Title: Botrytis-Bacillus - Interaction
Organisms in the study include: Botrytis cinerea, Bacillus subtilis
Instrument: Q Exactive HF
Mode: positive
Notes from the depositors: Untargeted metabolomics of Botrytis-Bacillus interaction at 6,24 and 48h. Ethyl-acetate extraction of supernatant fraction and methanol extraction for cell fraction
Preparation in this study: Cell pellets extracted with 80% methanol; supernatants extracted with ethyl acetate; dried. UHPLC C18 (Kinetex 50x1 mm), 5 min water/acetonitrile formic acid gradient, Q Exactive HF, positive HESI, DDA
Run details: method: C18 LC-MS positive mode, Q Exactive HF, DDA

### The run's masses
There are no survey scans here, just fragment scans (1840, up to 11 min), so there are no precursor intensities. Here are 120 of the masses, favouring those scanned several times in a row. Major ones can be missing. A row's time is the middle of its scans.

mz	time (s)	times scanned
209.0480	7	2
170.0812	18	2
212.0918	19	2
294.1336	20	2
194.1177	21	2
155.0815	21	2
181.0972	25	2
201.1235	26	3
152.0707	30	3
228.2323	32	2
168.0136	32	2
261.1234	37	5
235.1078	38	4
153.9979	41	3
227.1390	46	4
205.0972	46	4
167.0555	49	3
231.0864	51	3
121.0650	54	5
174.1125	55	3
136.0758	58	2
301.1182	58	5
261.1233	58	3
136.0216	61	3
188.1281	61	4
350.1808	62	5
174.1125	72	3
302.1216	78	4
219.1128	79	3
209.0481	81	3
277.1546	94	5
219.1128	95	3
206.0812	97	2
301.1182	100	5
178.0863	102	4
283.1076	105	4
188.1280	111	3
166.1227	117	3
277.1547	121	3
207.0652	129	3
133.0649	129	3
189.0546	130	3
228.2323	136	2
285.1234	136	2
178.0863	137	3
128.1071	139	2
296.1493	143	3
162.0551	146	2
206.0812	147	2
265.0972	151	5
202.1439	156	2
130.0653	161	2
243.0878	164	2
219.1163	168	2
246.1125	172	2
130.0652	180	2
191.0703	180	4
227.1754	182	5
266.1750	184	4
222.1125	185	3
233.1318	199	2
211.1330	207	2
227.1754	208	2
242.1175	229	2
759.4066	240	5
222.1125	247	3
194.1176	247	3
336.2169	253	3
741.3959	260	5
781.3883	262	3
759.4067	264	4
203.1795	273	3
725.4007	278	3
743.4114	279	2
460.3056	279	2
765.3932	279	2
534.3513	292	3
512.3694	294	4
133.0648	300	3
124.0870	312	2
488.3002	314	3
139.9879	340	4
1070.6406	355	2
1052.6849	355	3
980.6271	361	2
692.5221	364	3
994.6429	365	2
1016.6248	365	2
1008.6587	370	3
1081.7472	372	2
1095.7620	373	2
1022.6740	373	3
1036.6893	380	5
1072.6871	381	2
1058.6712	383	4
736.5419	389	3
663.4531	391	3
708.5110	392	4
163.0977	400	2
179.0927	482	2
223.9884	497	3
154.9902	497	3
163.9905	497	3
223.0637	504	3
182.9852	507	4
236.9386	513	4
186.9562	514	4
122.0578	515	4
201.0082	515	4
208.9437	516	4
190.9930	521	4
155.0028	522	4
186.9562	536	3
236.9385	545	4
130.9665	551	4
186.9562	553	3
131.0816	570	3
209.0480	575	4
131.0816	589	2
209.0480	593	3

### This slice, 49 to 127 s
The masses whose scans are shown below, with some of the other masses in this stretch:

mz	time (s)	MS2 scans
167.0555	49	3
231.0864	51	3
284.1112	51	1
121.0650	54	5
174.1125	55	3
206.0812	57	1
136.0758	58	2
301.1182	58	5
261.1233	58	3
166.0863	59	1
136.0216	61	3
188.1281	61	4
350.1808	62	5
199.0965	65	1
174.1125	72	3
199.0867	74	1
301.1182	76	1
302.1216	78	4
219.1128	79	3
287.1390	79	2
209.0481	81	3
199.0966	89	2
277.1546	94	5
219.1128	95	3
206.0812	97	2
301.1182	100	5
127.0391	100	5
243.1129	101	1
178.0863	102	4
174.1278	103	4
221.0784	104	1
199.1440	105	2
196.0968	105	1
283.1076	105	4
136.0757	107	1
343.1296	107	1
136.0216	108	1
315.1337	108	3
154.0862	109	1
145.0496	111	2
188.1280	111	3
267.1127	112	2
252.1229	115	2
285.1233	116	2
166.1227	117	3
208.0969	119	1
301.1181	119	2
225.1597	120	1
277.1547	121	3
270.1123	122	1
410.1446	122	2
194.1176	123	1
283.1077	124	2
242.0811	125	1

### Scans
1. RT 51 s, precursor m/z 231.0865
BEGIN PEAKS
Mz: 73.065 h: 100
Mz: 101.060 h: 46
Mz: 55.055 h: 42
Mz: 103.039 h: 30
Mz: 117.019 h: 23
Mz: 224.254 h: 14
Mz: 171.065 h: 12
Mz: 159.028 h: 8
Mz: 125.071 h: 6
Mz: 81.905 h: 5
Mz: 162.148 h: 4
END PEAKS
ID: Tentative composition C10H15O6+. (p = 0.81).
Peak assignments:
  55.055 C4H7+
  73.065 C4H9O+
  101.060 C5H9O2+
  103.039 C4H7O3+
  117.019 C4H5O4+
  159.028 C6H7O5+
  171.065 C8H11O4+

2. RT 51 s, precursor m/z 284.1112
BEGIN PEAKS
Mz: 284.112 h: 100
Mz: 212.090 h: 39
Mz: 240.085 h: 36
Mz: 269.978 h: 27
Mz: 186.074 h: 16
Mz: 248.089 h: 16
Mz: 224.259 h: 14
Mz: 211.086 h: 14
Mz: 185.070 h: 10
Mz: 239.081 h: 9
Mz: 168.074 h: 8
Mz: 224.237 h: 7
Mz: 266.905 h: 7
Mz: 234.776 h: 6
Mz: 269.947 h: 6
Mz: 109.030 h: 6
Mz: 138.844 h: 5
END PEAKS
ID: Tentative composition C16H15N2O3+. What was isolated is the M+1 isotope of that ion.

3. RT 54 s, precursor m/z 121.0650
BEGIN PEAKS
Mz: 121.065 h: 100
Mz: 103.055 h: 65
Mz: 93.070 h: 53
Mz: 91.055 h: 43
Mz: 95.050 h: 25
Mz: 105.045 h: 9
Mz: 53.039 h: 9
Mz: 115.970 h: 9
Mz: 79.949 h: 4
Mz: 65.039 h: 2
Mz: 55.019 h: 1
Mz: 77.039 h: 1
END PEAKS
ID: Ion formula C8H9O+; adduct and structure open. (p = 1.00).
Peak assignments:
  53.039 C4H5+
  91.055 C7H7+
  93.070 C7H9+
  95.050 C6H7O+
  103.055 C8H7+
  121.065 C8H9O+ (precursor)

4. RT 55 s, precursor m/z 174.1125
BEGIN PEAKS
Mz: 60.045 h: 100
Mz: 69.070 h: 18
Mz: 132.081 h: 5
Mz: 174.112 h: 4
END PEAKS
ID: C8H16NO3+; most likely C8H15NO3 as [M+H]+. No structure assigned. (p = 0.91). Likely class: Carboxylic acids and derivatives.
Peak assignments:
  60.045 C2H6NO+
  69.070 C5H9+
  174.112 C8H16NO3+ (precursor)

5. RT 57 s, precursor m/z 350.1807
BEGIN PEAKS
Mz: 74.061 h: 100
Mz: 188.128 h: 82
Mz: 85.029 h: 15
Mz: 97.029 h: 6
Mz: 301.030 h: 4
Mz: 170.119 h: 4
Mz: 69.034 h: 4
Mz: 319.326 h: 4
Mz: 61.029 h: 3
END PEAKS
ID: Ion formula C15H28NO8+; adduct and structure open. (p = 1.00).
Peak assignments:
  74.061 C3H8NO+
  85.029 C4H5O2+
  97.029 C5H5O2+
  188.128 C9H18NO3+

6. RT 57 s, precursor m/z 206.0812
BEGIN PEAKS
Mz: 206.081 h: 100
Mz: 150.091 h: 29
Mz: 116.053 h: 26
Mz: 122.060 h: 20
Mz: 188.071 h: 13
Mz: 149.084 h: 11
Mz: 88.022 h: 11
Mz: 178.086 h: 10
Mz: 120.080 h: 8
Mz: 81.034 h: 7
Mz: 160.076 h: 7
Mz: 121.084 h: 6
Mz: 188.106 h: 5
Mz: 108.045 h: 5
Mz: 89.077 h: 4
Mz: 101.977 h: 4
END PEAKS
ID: Ion formula C11H12NO3+; adduct and structure open. (p = 0.99).
Possible structures for C11H11NO3 [M+H]+ (probability):
  C#CCCC(=O)Nc1c(O)cccc1O (in silico) (0.16)
  something else (0.84)
Peak assignments:
  81.034 C5H5O+
  108.045 C6H6NO+
  120.080 C8H10N+
  122.060 C7H8NO+
  149.084 C9H11NO+•
  150.091 C9H12NO+
  160.076 C10H10NO+
  178.086 C10H12NO2+
  188.071 C11H10NO2+
  206.081 C11H12NO3+ (precursor)

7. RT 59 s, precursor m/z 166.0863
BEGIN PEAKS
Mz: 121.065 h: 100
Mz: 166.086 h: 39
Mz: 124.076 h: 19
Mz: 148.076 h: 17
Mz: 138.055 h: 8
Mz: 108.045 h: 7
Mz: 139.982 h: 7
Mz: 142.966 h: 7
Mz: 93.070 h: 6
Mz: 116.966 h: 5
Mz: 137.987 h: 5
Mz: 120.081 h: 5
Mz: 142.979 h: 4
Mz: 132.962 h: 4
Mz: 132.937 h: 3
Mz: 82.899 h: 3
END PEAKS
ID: Ion formula C9H12NO2+; adduct and structure open. (p = 1.00).
Peak assignments:
  93.070 C7H9+
  108.045 C6H6NO+
  120.081 C8H10N+
  121.065 C8H9O+
  124.076 C7H10NO+
  138.055 C7H8NO2+
  148.076 C9H10NO+
  166.086 C9H12NO2+ (precursor)

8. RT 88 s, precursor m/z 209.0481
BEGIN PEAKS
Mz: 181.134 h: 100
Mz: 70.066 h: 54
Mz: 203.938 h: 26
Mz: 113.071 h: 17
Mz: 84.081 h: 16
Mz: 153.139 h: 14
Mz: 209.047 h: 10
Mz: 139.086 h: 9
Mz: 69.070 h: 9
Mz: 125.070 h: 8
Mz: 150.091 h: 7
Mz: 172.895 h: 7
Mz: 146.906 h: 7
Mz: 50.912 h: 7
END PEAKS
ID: Small ions: 70.066 C4H8N+, 69.070 C5H9+. Possible markers: 70.066 (proline immonium).

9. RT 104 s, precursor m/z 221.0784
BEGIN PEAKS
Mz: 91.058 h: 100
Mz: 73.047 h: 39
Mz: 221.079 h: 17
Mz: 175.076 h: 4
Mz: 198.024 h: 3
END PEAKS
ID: Tentative composition C10H14NaO4+. Another ion of the same compound would help confirm this. Much of the strong signal is not assigned to this ion.

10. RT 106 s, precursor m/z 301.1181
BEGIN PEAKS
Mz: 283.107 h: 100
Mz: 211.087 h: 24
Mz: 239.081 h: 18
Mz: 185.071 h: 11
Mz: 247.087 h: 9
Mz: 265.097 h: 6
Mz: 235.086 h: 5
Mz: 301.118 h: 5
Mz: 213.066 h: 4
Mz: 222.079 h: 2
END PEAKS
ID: Tentatively 3,4,5-trihydroxy-1-(9H-pyrido[3,4-b]indol-1-yl)pentan-1-one, O=C(CC(O)C(O)CO)c1nccc2c1[nH]c1ccccc12 (C16H16N2O4, [M+H]+). (p = 0.64). Likely class: Harmala alkaloids.
Possible structures for C16H16N2O4 [M+H]+ (probability):
  3,4,5-trihydroxy-1-(9H-pyrido[3,4-b]indol-1-yl)pentan-1-one, O=C(CC(O)C(O)CO)c1nccc2c1[nH]c1ccccc12 (0.64)
  3,4,5-trihydroxy-2-(9H-pyrido[3,4-b]indol-1-yl)pentanal, O=CC(c1nccc2c1[nH]c1ccccc12)C(O)C(O)CO (0.03)
  something else (0.33)
Peak assignments:
  185.071 C11H9N2O+
  211.087 C13H11N2O+
  213.066 C12H9N2O2+
  235.086 C15H11N2O+
  239.081 C14H11N2O2+
  247.087 C16H11N2O+
  265.097 C16H13N2O2+
  283.107 C16H15N2O3+
  301.118 C16H17N2O4+ (precursor)

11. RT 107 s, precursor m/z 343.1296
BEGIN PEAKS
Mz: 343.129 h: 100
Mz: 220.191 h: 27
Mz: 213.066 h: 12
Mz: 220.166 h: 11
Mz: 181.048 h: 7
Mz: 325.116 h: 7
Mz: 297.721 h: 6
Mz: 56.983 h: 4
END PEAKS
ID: Tentative composition C13H24N2NaO5S+. This scan alone may not settle the call.

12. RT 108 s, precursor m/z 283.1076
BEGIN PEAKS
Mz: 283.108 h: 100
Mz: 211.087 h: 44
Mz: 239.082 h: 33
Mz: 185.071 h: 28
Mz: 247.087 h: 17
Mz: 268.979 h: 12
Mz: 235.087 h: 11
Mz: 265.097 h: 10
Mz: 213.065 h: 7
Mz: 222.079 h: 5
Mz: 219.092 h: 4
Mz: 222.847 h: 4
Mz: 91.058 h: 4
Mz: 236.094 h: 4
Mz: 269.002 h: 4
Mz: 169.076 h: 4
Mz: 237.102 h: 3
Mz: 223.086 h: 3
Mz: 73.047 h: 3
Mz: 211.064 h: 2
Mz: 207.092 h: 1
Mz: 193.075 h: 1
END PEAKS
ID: Elutes with scan 10, and together they fit one molecule, C16H16N2O4, as [M+H]+ there and [M+H-H2O]+ here. The ion is then C16H15N2O3+.
Peak assignments:
  169.076 C11H9N2+
  185.071 C11H9N2O+
  211.087 C13H11N2O+
  219.092 C15H11N2+
  222.079 C14H10N2O+•
  223.086 C14H11N2O+
  235.087 C15H11N2O+
  237.102 C15H13N2O+
  239.082 C14H11N2O2+
  247.087 C16H11N2O+
  265.097 C16H13N2O2+
  283.108 C16H15N2O3+ (precursor)

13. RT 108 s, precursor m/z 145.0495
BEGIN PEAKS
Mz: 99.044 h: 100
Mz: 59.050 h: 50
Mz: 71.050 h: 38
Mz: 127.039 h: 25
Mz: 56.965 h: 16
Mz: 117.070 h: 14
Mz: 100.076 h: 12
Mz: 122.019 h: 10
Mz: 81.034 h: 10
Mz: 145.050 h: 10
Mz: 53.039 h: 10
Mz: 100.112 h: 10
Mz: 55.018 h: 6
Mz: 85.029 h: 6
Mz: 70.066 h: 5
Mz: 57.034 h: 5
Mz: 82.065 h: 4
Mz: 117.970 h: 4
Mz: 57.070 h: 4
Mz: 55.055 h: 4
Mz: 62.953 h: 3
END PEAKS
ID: Ion formula C6H9O4+; adduct and structure open. Possibly formed in the source. (p = 1.00).
Peak assignments:
  53.039 C4H5+
  55.018 C3H3O+
  57.034 C3H5O+
  59.050 C3H7O+
  71.050 C4H7O+
  81.034 C5H5O+
  85.029 C4H5O2+
  99.044 C5H7O2+
  127.039 C6H7O3+
  145.050 C6H9O4+ (precursor)

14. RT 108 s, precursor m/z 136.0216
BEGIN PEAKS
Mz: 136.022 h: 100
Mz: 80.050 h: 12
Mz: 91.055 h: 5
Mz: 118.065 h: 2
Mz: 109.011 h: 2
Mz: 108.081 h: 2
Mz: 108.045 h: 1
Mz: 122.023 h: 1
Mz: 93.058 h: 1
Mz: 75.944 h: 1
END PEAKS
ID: Ion formula C7H6NS+; adduct and structure open.

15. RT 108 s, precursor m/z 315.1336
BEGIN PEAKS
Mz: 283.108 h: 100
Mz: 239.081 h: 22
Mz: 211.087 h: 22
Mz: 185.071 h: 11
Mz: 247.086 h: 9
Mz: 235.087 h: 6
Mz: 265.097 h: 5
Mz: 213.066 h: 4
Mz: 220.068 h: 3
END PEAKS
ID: C17H19N2O4+; most likely C17H18N2O4 as [M+H]+. No structure assigned. (p = 0.99). Likely class: Harmala alkaloids.
Possible structures for C17H18N2O4 [M+H]+ (probability):
  COC(CC(=O)c1nccc2c1[nH]c1ccccc12)C(O)CO (in silico) (0.18)
  something else (0.82)
Peak assignments:
  185.071 C11H9N2O+
  211.087 C13H11N2O+
  213.066 C12H9N2O2+
  235.087 C15H11N2O+
  239.081 C14H11N2O2+
  247.086 C16H11N2O+
  265.097 C16H13N2O2+
  283.108 C16H15N2O3+

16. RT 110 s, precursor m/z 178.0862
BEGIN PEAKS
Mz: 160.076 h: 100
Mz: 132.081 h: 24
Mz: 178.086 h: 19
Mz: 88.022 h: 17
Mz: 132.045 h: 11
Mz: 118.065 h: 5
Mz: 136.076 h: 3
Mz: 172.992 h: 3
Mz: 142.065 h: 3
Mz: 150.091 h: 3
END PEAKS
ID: C10H12NO2+; most likely C10H11NO2 as [M+H]+. No structure assigned. (p = 0.89).
Possible structures for C10H11NO2 [M+H]+ (probability):
  3-(2-hydroxyethyl)-1,3-dihydroindol-2-one, O=C1Nc2ccccc2C1CCO (0.09)
  3-hydroxy-1,3,4,5-tetrahydro-1-benzazepin-2-one, O=C1Nc2ccccc2CCC1O (0.08)
  3a-Hydroxyfuroindoline, OC12CCOC1Nc1ccccc12 (0.04)
  CC1c2ccccc2NC(=O)C1O (in silico) (0.03)
  something else (0.76)
Peak assignments:
  118.065 C8H8N+
  132.045 C8H6NO+
  132.081 C9H10N+
  160.076 C10H10NO+
  178.086 C10H12NO2+ (precursor)

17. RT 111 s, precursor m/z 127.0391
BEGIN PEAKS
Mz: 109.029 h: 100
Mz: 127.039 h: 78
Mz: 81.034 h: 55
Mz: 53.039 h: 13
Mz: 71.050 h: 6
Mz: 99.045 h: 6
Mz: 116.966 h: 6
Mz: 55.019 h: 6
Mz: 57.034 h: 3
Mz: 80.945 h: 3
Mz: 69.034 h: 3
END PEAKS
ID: Ion formula C6H7O3+; adduct and structure open. (p = 1.00).
Peak assignments:
  53.039 C4H5+
  55.019 C3H3O+
  71.050 C4H7O+
  81.034 C5H5O+
  99.045 C5H7O2+
  109.029 C6H5O2+
  127.039 C6H7O3+ (precursor)

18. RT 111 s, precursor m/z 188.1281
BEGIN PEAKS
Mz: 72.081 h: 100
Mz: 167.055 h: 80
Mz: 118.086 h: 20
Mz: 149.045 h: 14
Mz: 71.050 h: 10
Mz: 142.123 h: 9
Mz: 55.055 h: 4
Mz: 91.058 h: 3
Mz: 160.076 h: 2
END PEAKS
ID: C9H18NO3+; most likely C9H17NO3 as [M+H]+. No structure assigned. (p = 0.97). Likely class: Carboxylic acids and derivatives.
Possible structures for C9H17NO3 [M+H]+ (probability):
  3-methyl-2-(2-methylpropanoylamino)butanoic acid, CC(C)C(=O)NC(C(=O)O)C(C)C (0.07)
  2-(butanoylamino)pentanoic acid, CCCC(=O)NC(CCC)C(=O)O (0.03)
  something else (0.90)
Peak assignments:
  71.050 C4H7O+
  72.081 C4H10N+
  118.086 C5H12NO2+
  142.123 C8H16NO+

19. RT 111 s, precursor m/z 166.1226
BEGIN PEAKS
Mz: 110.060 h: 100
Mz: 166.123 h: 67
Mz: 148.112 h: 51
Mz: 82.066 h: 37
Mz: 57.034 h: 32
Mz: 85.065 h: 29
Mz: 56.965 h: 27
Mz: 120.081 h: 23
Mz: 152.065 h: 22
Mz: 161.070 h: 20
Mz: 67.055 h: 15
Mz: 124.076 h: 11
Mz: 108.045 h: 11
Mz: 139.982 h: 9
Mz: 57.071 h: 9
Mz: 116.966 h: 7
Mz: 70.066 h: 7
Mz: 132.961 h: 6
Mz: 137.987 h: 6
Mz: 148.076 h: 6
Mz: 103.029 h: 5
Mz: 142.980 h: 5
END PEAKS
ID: Ion formula C10H16NO+; adduct and structure open. (p = 1.00).
Peak assignments:
  57.034 C3H5O+
  57.071 C4H9+
  67.055 C5H7+
  70.066 C4H8N+
  82.066 C5H8N+
  85.065 C5H9O+
  108.045 C6H6NO+
  110.060 C6H8NO+
  120.081 C8H10N+
  124.076 C7H10NO+
  148.112 C10H14N+
  166.123 C10H16NO+ (precursor)

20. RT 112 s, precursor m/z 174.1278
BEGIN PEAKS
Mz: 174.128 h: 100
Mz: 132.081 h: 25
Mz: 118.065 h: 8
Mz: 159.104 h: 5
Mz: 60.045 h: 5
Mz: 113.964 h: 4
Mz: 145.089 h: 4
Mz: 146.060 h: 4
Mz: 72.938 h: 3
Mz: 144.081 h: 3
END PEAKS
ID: C12H16N+; most likely C12H15N as [M+H]+. No structure assigned. (p = 1.00).
Peak assignments:
  118.065 C8H8N+
  132.081 C9H10N+
  144.081 C10H10N+
  145.089 C10H11N+•
  159.104 C11H13N+•
  174.128 C12H16N+ (precursor)

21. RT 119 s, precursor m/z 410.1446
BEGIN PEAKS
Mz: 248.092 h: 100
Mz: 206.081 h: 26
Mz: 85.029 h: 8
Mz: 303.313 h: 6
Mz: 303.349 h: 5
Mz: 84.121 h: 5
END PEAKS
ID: C19H24NO9+; most likely C19H23NO9 as [M+H]+. No structure assigned. (p = 0.88).
Peak assignments:
  85.029 C4H5O2+
  206.081 C11H12NO3+
  248.092 C13H14NO4+

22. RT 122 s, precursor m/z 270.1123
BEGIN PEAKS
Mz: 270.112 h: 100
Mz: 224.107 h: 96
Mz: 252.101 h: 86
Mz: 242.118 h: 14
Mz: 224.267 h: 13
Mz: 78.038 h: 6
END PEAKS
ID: C16H16NO3+; most likely C16H15NO3 as [M+H]+. No structure assigned. (p = 0.86).
Possible structures for C16H15NO3 [M+H]+ (probability):
  N-Benzoyl-l-phenylalanine, O=C(NC(Cc1ccccc1)C(=O)O)c1ccccc1 (0.17)
  CC1OC(=O)C2=C1N1CCc3ccccc3C1CC2=O (0.04)
  something else (0.79)
Peak assignments:
  224.107 C15H14NO+
  242.118 C15H16NO2+
  270.112 C16H16NO3+ (precursor)

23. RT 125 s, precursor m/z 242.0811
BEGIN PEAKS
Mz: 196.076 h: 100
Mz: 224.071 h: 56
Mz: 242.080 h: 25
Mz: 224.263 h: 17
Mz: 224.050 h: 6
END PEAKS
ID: C14H12NO3+; most likely C14H11NO3 as [M+H]+. No structure assigned. (p = 0.77).
Possible structures for C14H11NO3 [M+H]+ (probability):
  2-(5H-chromeno[2,3-b]pyridin-7-yl)acetic acid, O=C(O)Cc1ccc2c(c1)Cc1cccnc1O2 (0.25)
  Clostrindolin, Cc1oc(=O)c(-c2c[nH]c3ccccc23)cc1O (0.04)
  Inubosin C, OCc1cc(O)c2nc3c(O)cccc3cc2c1 (0.03)
  something else (0.68)
Peak assignments:
  196.076 C13H10NO+
  224.071 C14H10NO2+
  242.080 C14H12NO3+ (precursor)

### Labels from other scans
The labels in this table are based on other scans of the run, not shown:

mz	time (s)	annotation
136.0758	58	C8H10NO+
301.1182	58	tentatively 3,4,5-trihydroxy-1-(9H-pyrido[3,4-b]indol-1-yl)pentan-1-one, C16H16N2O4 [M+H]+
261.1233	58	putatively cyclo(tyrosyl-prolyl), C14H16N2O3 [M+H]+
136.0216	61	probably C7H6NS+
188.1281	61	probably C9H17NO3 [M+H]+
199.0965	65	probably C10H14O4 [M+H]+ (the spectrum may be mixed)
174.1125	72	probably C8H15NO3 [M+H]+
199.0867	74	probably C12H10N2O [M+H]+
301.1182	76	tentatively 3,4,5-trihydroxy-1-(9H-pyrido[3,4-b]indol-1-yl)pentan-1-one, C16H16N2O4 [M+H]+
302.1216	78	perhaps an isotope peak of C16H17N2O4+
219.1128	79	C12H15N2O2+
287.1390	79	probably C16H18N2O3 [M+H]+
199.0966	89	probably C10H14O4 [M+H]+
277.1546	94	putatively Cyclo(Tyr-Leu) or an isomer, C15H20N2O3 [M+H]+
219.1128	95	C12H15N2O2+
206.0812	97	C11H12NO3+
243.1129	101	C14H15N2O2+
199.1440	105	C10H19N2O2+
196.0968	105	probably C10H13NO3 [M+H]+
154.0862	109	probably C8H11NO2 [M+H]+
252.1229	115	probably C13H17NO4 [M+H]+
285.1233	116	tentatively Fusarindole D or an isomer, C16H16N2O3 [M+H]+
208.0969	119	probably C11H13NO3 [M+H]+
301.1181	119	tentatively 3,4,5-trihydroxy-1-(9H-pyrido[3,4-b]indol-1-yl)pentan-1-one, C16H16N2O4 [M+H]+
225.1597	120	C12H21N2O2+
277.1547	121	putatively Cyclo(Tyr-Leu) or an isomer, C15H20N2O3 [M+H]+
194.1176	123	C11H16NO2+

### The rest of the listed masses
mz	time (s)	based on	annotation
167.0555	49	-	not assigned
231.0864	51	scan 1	tentatively C10H15O6+
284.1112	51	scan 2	perhaps an isotope peak of C16H15N2O3+
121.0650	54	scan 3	C8H9O+
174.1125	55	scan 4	probably C8H15NO3 [M+H]+
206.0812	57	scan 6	C11H12NO3+
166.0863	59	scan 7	C9H12NO2+
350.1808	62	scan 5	C15H28NO8+
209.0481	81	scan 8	not assigned
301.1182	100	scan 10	tentatively 3,4,5-trihydroxy-1-(9H-pyrido[3,4-b]indol-1-yl)pentan-1-one, C16H16N2O4 [M+H]+
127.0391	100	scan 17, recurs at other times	C6H7O3+ (perhaps background, or a peak's tail)
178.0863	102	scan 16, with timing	probably [M+H-H2O]+ of the molecule that gives 196.0968 (C10H13NO3)
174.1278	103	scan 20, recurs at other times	probably C12H15N [M+H]+ (perhaps background, or a peak's tail)
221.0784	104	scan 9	tentatively C10H14NaO4+ (the spectrum may be mixed)
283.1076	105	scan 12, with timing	probably [M+H-H2O]+ of the molecule that gives 301.1182 (C16H16N2O4)
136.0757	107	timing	probably [M+H-H2O]+ of the molecule that gives 154.0862 (C8H11NO2)
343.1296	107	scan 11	tentatively C13H24N2NaO5S+
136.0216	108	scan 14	probably C7H6NS+
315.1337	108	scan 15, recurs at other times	probably C17H18N2O4 [M+H]+ (perhaps background, or a peak's tail)
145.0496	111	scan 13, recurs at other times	C6H9O4+ (perhaps background, or a peak's tail)
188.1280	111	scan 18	probably C9H17NO3 [M+H]+
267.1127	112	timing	probably [M+H-H2O]+ of the molecule that gives 285.1233 (tentatively Fusarindole D or an isomer)
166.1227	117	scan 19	C10H16NO+
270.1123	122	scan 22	probably C16H15NO3 [M+H]+
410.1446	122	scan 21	probably C19H23NO9 [M+H]+
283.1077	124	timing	probably [M+H-H2O]+ of the molecule that gives 301.1181 (C16H16N2O4)
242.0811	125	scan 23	probably C14H11NO3 [M+H]+

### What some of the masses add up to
- At 100 s, 2 masses probably come from one molecule, tentatively 3,4,5-trihydroxy-1-(9H-pyrido[3,4-b]indol-1-yl)pentan-1-one (C16H16N2O4): 301.1182 [M+H]+ and 283.1076 [M+H-H2O]+.
- At 105 s, 2 masses probably come from one molecule, C10H13NO3: 196.0968 [M+H]+ and 178.0863 [M+H-H2O]+.
- At 109 s, 2 masses probably come from one molecule, C8H11NO2: 154.0862 [M+H]+ and 136.0757 [M+H-H2O]+.
- At 116 s, 2 masses probably come from one molecule, tentatively Fusarindole D or an isomer (C16H16N2O3): 285.1233 [M+H]+ and 267.1127 [M+H-H2O]+.
- At 119 s, 2 masses probably come from one molecule, tentatively 3,4,5-trihydroxy-1-(9H-pyrido[3,4-b]indol-1-yl)pentan-1-one (C16H16N2O4): 301.1181 [M+H]+ and 283.1077 [M+H-H2O]+.